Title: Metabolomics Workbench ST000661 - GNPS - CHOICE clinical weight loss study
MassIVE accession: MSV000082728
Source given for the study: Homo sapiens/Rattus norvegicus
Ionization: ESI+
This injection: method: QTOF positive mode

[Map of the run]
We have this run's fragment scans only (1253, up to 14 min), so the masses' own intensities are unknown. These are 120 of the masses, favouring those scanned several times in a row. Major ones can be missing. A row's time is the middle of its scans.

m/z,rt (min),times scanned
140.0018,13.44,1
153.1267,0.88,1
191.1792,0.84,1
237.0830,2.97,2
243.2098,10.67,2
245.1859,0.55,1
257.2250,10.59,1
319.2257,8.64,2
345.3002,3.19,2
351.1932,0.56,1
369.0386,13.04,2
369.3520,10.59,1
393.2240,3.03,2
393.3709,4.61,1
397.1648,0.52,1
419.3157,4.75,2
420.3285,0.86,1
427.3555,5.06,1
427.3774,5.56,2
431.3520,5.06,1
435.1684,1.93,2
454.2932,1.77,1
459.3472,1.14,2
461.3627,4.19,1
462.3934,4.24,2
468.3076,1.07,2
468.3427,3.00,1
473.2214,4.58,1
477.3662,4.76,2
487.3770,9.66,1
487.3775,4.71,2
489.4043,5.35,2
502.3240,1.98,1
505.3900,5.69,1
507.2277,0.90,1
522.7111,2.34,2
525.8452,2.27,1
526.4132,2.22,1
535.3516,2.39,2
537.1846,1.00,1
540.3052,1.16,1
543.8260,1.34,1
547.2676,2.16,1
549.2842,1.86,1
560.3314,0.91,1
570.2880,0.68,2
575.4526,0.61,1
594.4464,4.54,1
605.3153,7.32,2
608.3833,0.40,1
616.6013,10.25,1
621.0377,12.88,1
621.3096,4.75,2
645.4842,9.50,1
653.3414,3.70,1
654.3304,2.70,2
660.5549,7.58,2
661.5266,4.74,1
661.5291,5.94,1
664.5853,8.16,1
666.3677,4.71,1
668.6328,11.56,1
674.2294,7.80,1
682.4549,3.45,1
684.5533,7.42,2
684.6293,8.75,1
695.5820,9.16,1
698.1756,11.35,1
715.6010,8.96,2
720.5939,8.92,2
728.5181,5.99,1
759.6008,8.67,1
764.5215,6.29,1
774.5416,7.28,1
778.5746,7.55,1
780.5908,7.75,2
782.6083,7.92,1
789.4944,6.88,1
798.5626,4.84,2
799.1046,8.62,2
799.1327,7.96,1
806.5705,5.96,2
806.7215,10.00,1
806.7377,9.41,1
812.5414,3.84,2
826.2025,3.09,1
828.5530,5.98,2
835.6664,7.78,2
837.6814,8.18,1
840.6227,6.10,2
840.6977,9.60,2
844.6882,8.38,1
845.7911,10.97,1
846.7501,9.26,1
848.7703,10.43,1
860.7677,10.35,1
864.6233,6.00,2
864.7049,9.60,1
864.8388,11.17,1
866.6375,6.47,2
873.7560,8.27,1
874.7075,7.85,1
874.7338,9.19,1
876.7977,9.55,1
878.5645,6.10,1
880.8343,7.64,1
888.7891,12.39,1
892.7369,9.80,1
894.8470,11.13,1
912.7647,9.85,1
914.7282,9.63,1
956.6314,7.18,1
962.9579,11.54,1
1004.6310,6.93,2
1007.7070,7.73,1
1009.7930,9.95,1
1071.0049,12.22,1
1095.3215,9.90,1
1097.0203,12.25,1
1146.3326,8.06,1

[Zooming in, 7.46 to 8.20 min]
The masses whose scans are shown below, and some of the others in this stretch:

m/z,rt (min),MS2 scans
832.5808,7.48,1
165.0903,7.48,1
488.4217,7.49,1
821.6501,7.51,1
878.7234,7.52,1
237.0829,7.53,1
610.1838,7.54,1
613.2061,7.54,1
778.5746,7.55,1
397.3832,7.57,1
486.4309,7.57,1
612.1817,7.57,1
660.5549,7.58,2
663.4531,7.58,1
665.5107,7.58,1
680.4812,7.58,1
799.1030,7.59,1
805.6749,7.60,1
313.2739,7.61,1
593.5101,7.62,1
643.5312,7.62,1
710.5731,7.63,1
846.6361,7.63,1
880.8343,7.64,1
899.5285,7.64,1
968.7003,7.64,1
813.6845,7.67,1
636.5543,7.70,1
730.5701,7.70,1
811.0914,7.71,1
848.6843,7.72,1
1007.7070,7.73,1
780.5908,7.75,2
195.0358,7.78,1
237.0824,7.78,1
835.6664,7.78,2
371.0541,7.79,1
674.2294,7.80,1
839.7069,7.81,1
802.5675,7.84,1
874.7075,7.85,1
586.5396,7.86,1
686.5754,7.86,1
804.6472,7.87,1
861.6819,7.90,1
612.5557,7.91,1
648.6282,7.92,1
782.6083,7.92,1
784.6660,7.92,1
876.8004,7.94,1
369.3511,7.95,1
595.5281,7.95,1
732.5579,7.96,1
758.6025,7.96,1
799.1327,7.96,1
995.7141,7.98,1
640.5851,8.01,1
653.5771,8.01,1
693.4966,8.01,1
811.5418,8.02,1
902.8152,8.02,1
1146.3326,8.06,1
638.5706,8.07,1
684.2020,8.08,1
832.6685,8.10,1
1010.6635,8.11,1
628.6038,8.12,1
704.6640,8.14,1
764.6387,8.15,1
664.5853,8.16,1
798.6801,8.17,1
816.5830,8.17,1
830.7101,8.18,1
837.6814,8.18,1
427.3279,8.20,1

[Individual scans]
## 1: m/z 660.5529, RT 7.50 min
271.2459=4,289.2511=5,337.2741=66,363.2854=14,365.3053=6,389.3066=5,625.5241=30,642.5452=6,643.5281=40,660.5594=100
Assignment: Ion C41H74NO5+, likely [M+NH4]+ of C41H70O5; structure open. Confidence 0.96.

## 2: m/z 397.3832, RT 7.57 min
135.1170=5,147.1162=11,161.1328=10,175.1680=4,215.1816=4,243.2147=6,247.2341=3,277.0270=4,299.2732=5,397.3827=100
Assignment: Fragments with one fitting formula: 161.1328 C12H17+, 147.1162 C11H15+, 135.1170 C10H15+. No confident formula. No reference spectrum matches.

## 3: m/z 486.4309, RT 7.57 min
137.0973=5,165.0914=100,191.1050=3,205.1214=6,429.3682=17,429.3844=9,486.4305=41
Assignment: Fragments: 205.1214 C13H17O2+, 165.0914 C10H13O2+. Composition C32H56NO2+; not identified further. Confidence 1.00.

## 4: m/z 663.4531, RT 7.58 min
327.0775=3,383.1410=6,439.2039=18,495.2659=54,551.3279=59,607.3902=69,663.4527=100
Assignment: Putatively Tris(2,4-di-tert-butylphenyl)phosphate (C42H63O4P, [M+H]+): CC(C)(C)c1ccc(OP(=O)(Oc2ccc(C(C)(C)C)cc2C(C)(C)C)Oc2ccc(C(C)(C)C)cc2C(C)(C)C)c(C(C)(C)C)c1

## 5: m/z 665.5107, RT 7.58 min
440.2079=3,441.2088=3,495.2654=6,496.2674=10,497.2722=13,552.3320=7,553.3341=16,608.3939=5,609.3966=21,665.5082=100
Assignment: Appears at about the same time as scan 1, and the two masses fit one molecule, C41H70O5, as [M+NH4]+ there and [M+Na]+ here. So this ion is probably C41H70NaO5+.

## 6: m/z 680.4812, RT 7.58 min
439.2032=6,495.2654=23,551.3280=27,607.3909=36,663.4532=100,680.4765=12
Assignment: Elutes with scan 4, and together they fit one molecule, C42H63O4P, as [M+H]+ there and [M+NH4]+ here. Neutral losses: NH3 to 663.4532. Fragments: 663.4532 C42H64O4P+, 607.3909 C38H56O4P+. Likely Tris(2,4-di-tert-butylphenyl)phosphate, CC(C)(C)c1ccc(OP(=O)(Oc2ccc(C(C)(C)C)cc2C(C)(C)C)Oc2ccc(C(C)(C)C)cc2C(C)(C)C)c(C(C)(C)C)c1 (C42H63O4P, [M+NH4]+). Confidence 0.73. Likely class: Organic phosphoric acids and derivatives.
Possible structures for C42H63O4P [M+NH4]+ (probability):
  Tris(2,4-di-tert-butylphenyl)phosphate, CC(C)(C)c1ccc(OP(=O)(Oc2ccc(C(C)(C)C)cc2C(C)(C)C)Oc2ccc(C(C)(C)C)cc2C(C)(C)C)c(C(C)(C)C)c1 73%
  tris(3,5-ditert-butylphenyl) phosphate, CC(C)(C)c1cc(OP(=O)(Oc2cc(C(C)(C)C)cc(C(C)(C)C)c2)Oc2cc(C(C)(C)C)cc(C(C)(C)C)c2)cc(C(C)(C)C)c1 4%
  other 23%

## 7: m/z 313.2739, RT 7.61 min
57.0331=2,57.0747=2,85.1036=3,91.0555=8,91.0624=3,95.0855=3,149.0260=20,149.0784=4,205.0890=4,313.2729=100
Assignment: Tentative composition C19H37O3+. This scan alone may not settle the call.

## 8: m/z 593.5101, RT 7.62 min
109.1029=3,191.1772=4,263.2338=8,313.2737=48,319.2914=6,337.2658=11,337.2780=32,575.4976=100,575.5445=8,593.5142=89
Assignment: Tentative composition C37H69O5+. This scan alone may not settle the call.

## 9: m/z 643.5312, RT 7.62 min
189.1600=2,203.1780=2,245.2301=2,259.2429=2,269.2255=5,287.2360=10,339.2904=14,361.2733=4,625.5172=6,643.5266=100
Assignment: Elutes with scan 1, and the two masses fit one molecule, C41H70O5, as [M+NH4]+ there and [M+H]+ here. That would make the ion C41H71O5+.

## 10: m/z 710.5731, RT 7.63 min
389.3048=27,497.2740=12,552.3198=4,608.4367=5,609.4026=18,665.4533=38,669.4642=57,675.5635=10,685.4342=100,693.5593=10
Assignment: Tentative composition C45H76NO5+.

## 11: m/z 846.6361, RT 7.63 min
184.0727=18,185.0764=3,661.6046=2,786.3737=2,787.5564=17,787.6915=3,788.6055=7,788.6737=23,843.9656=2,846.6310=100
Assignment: Tentative composition C48H90NNaO7P+. Another ion of the same compound would help confirm this.

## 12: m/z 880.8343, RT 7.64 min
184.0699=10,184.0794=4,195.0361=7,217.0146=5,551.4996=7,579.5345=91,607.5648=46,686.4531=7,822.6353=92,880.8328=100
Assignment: Lipid: TG 52:0 (C55H106O6, [M+NH4]+). Only the total of carbons and double bonds is known.

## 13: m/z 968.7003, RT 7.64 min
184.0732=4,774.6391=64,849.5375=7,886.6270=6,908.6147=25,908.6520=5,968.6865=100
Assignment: [M+Na]+ of Hex2Cer 40:1;O2, C52H99NO13. Another ion of the same compound would help confirm this. Confidence 0.90.

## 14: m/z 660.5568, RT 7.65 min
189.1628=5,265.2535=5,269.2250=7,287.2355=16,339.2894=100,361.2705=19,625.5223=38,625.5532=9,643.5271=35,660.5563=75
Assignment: Fragments: 643.5271 C41H71O5+, 625.5223 C41H69O4+, 339.2894 C21H39O3+, 287.2355 C20H31O+, 269.2250 C20H29+, 189.1628 C14H21+. diacylglycerol; DG 18:1_20:4; C41H70O5; [M+NH4]+. Chain lengths come from the fragments; sn-positions and double-bond positions are open.

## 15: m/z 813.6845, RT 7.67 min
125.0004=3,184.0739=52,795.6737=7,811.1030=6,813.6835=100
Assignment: Level 3: SM 42:2;O2 | C47H93N2O6P | [M+H]+. Sum composition; the individual chains are not resolved.

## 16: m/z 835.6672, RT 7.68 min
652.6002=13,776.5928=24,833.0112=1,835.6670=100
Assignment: [M+Na]+ of SM 42:2;O2, C47H93N2O6P. Confidence 0.99.

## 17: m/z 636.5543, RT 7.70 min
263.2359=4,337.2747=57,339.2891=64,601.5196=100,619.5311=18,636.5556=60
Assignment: DG 18:1_18:2, C39H70O5, [M+NH4]+; diacylglycerol by its class-specific fragments.

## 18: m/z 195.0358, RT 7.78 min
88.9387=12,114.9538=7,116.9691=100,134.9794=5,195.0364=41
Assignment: Likely inorganic or metal-containing ion. Confidence 0.80.

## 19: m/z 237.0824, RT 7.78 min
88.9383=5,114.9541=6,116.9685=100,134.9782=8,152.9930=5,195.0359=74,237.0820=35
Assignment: Likely inorganic or metal-containing ion. Confidence 0.93.

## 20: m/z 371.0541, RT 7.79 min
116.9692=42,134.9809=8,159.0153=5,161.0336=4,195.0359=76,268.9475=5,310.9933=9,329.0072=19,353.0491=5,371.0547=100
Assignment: Likely metal adduct ion. Confidence 0.78.

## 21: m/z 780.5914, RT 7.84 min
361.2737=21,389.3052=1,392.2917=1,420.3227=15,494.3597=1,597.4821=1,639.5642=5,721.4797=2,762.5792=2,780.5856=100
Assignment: Fragment formulas: 762.5792 C45H81NO6P+, 420.3227 C22H47NO4P+, 361.2737 C23H37O3+. Ion C45H83NO7P+, likely [M+H]+ of C45H82NO7P; structure open. Confidence 1.00.

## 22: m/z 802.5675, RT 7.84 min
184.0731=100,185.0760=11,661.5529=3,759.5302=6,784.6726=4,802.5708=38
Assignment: Composition C45H82NNaO7P+; not identified further. Another ion of the same compound would help confirm this. Confidence 0.95.

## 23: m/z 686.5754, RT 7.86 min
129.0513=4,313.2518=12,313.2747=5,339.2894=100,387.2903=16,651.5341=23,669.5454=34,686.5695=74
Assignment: Assigned ions: 669.5454 C43H73O5+, 339.2894 C21H39O3+. Tentative composition C43H76NO5+.

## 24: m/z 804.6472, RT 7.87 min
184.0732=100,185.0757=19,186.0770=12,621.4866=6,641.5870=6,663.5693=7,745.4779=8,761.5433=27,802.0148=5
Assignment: Level 3: PC 37:0 | C45H90NO8P | [M+H]+.

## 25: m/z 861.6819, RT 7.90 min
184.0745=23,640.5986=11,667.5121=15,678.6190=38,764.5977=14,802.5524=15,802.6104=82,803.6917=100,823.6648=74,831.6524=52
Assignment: Neutral losses: C3H9N to 802.6104. Tentative composition C49H95N2NaO6P+. Another ion of the same compound would help confirm this. Confidence 0.69.

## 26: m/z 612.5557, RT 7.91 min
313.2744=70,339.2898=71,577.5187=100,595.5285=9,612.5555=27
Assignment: Assigned ions: 577.5187 C37H69O4+, 339.2898 C21H39O3+. DG 16:0_18:1, C37H70O5, [M+NH4]+; diacylglycerol by its class-specific fragments. Chain lengths come from the fragments; sn-positions and double-bond positions are open.

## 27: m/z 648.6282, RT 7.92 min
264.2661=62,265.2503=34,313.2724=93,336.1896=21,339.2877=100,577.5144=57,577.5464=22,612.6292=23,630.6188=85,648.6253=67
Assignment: Neutral losses: H2O to 630.6188. Assigned ions: 630.6188 C42H80NO2+, 339.2877 C21H39O3+, 313.2724 C19H37O3+. Likely the lipid Cer 42:2;O2 (C42H81NO3, [M+H]+). Confidence 0.77.

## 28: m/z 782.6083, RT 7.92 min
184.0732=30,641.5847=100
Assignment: Tentative composition C45H85NO7P+. Confidence 0.81. Likely class: Glycerophospholipids. This scan alone may not settle the call.

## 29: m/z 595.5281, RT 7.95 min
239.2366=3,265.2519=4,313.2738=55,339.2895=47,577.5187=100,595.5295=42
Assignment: Elutes with scan 26, and the two masses fit one molecule, C37H70O5, as [M+NH4]+ there and [M+H]+ here. That would make the ion C37H71O5+.

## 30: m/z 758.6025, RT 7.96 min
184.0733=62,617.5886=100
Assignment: Tentative composition C43H85NO7P+. Confidence 0.83.

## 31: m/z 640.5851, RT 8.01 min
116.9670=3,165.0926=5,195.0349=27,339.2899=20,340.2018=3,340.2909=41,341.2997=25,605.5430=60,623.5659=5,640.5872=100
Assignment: Composition C39H78NO5+; not identified further. This scan alone may not settle the call.

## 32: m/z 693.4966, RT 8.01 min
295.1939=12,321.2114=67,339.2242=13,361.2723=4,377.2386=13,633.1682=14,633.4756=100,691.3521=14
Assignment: Neutral losses: C2H4O2 to 633.4756. Tentative formulas, best first: C37H75O7P2+, score 0.43. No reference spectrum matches.

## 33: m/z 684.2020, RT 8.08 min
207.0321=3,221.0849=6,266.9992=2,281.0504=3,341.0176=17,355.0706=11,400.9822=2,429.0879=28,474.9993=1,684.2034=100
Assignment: Likely siloxane background ion. Confidence 0.95.

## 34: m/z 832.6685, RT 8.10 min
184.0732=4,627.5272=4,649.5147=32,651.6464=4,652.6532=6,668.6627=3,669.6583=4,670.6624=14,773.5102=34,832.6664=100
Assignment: Tentative composition C50H90NO8+. This scan alone may not settle the call.

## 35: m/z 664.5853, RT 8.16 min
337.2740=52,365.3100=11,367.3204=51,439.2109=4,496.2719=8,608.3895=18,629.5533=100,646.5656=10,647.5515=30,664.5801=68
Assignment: Peaks explained: 629.5533 C41H73O4+, 337.2740 C21H37O3+. The ion is best explained as C41H78NO5+.

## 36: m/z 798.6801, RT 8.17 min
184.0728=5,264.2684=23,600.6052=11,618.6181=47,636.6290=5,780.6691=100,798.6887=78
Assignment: Peaks explained: 780.6691 C47H90NO7+, 618.6181 C41H80NO2+, 264.2684 C18H34N+. C47H92NO8+ fits the precursor's mass; [M+H]+ of C47H91NO8. Structure not assigned.

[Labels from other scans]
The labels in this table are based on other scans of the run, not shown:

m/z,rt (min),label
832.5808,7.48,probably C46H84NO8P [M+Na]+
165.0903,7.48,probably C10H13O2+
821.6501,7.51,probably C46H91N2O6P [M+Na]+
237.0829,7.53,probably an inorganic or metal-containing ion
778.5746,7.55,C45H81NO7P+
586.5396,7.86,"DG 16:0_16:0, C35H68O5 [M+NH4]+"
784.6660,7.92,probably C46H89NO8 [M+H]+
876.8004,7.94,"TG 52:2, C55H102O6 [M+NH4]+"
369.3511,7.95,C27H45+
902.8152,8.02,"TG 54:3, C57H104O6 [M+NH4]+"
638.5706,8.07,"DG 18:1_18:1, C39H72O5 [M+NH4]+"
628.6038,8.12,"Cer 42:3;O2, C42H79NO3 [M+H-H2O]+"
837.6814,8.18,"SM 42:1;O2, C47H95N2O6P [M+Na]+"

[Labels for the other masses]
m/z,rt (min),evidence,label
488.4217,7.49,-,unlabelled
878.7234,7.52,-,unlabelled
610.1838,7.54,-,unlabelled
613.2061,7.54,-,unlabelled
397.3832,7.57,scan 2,unlabelled
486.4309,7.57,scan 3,C32H56NO2+
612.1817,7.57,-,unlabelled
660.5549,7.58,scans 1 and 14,"DG 18:1_20:4, C41H70O5 [M+NH4]+"
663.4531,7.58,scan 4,"putatively Tris(2,4-di-tert-butylphenyl)phosphate, C42H63O4P [M+H]+, usually a lab contaminant"
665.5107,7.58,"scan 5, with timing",probably [M+Na]+ of the molecule that gives 660.5549 (DG 18:1_20:4)
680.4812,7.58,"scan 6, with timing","probably [M+NH4]+ of the molecule that gives 663.4531 (putatively Tris(2,4-di-tert-butylphenyl)phosphate), usually a lab contaminant"
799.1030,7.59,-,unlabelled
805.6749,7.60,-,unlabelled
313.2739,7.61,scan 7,tentatively C19H37O3+
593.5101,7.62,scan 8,tentatively C37H69O5+
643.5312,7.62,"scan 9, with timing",probably [M+H]+ of the molecule that gives 660.5549 (DG 18:1_20:4)
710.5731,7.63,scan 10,tentatively C45H76NO5+
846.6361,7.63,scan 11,tentatively C48H90NNaO7P+
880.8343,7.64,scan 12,"TG 52:0, C55H106O6 [M+NH4]+"
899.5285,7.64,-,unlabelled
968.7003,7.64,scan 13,"likely Hex2Cer 40:1;O2, C52H99NO13 [M+Na]+"
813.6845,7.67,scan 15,"SM 42:2;O2, C47H93N2O6P [M+H]+"
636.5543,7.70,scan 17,"DG 18:1_18:2, C39H70O5 [M+NH4]+"
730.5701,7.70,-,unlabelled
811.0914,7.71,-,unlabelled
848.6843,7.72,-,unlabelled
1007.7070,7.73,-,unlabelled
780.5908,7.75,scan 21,probably C45H82NO7P [M+H]+
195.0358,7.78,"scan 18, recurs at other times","probably an inorganic or metal-containing ion (perhaps background, or a peak's tail)"
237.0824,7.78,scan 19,probably an inorganic or metal-containing ion
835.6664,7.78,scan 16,"SM 42:2;O2, C47H93N2O6P [M+Na]+"
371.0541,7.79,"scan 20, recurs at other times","probably a metal adduct ion (perhaps background, or a peak's tail)"
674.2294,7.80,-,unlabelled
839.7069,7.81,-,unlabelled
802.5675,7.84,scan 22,probably C45H82NNaO7P+
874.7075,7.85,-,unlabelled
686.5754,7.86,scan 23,tentatively C43H76NO5+
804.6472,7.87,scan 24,"PC 37:0, C45H90NO8P [M+H]+"
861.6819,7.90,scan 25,tentatively C49H95N2NaO6P+
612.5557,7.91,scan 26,"DG 16:0_18:1, C37H70O5 [M+NH4]+"
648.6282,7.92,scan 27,"likely Cer 42:2;O2, C42H81NO3 [M+H]+"
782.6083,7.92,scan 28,tentatively C45H85NO7P+
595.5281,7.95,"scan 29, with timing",probably [M+H]+ of the molecule that gives 612.5557 (DG 16:0_18:1)
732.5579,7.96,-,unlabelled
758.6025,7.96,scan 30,tentatively C43H85NO7P+
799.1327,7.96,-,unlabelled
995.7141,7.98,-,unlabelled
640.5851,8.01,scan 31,probably C39H78NO5+
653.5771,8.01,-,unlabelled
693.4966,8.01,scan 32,unlabelled
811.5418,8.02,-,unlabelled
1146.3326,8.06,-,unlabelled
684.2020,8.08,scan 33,probably a siloxane background ion
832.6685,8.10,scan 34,tentatively C50H90NO8+
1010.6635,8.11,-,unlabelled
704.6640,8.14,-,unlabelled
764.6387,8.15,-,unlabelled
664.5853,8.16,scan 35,C41H78NO5+
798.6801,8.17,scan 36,probably C47H91NO8 [M+H]+
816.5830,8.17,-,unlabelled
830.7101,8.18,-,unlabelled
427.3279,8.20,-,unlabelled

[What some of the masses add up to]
- At 7.58 min, 3 masses probably come from one molecule, DG 18:1_20:4 (C41H70O5): 660.5549 [M+NH4]+, 643.5312 [M+H]+ and 665.5107 [M+Na]+.
- At 7.58 min, 2 masses probably come from one molecule, putatively Tris(2,4-di-tert-butylphenyl)phosphate (C42H63O4P), usually a lab contaminant: 663.4531 [M+H]+ and 680.4812 [M+NH4]+.
- At 7.91 min, 2 masses probably come from one molecule, DG 16:0_18:1 (C37H70O5): 612.5557 [M+NH4]+ and 595.5281 [M+H]+.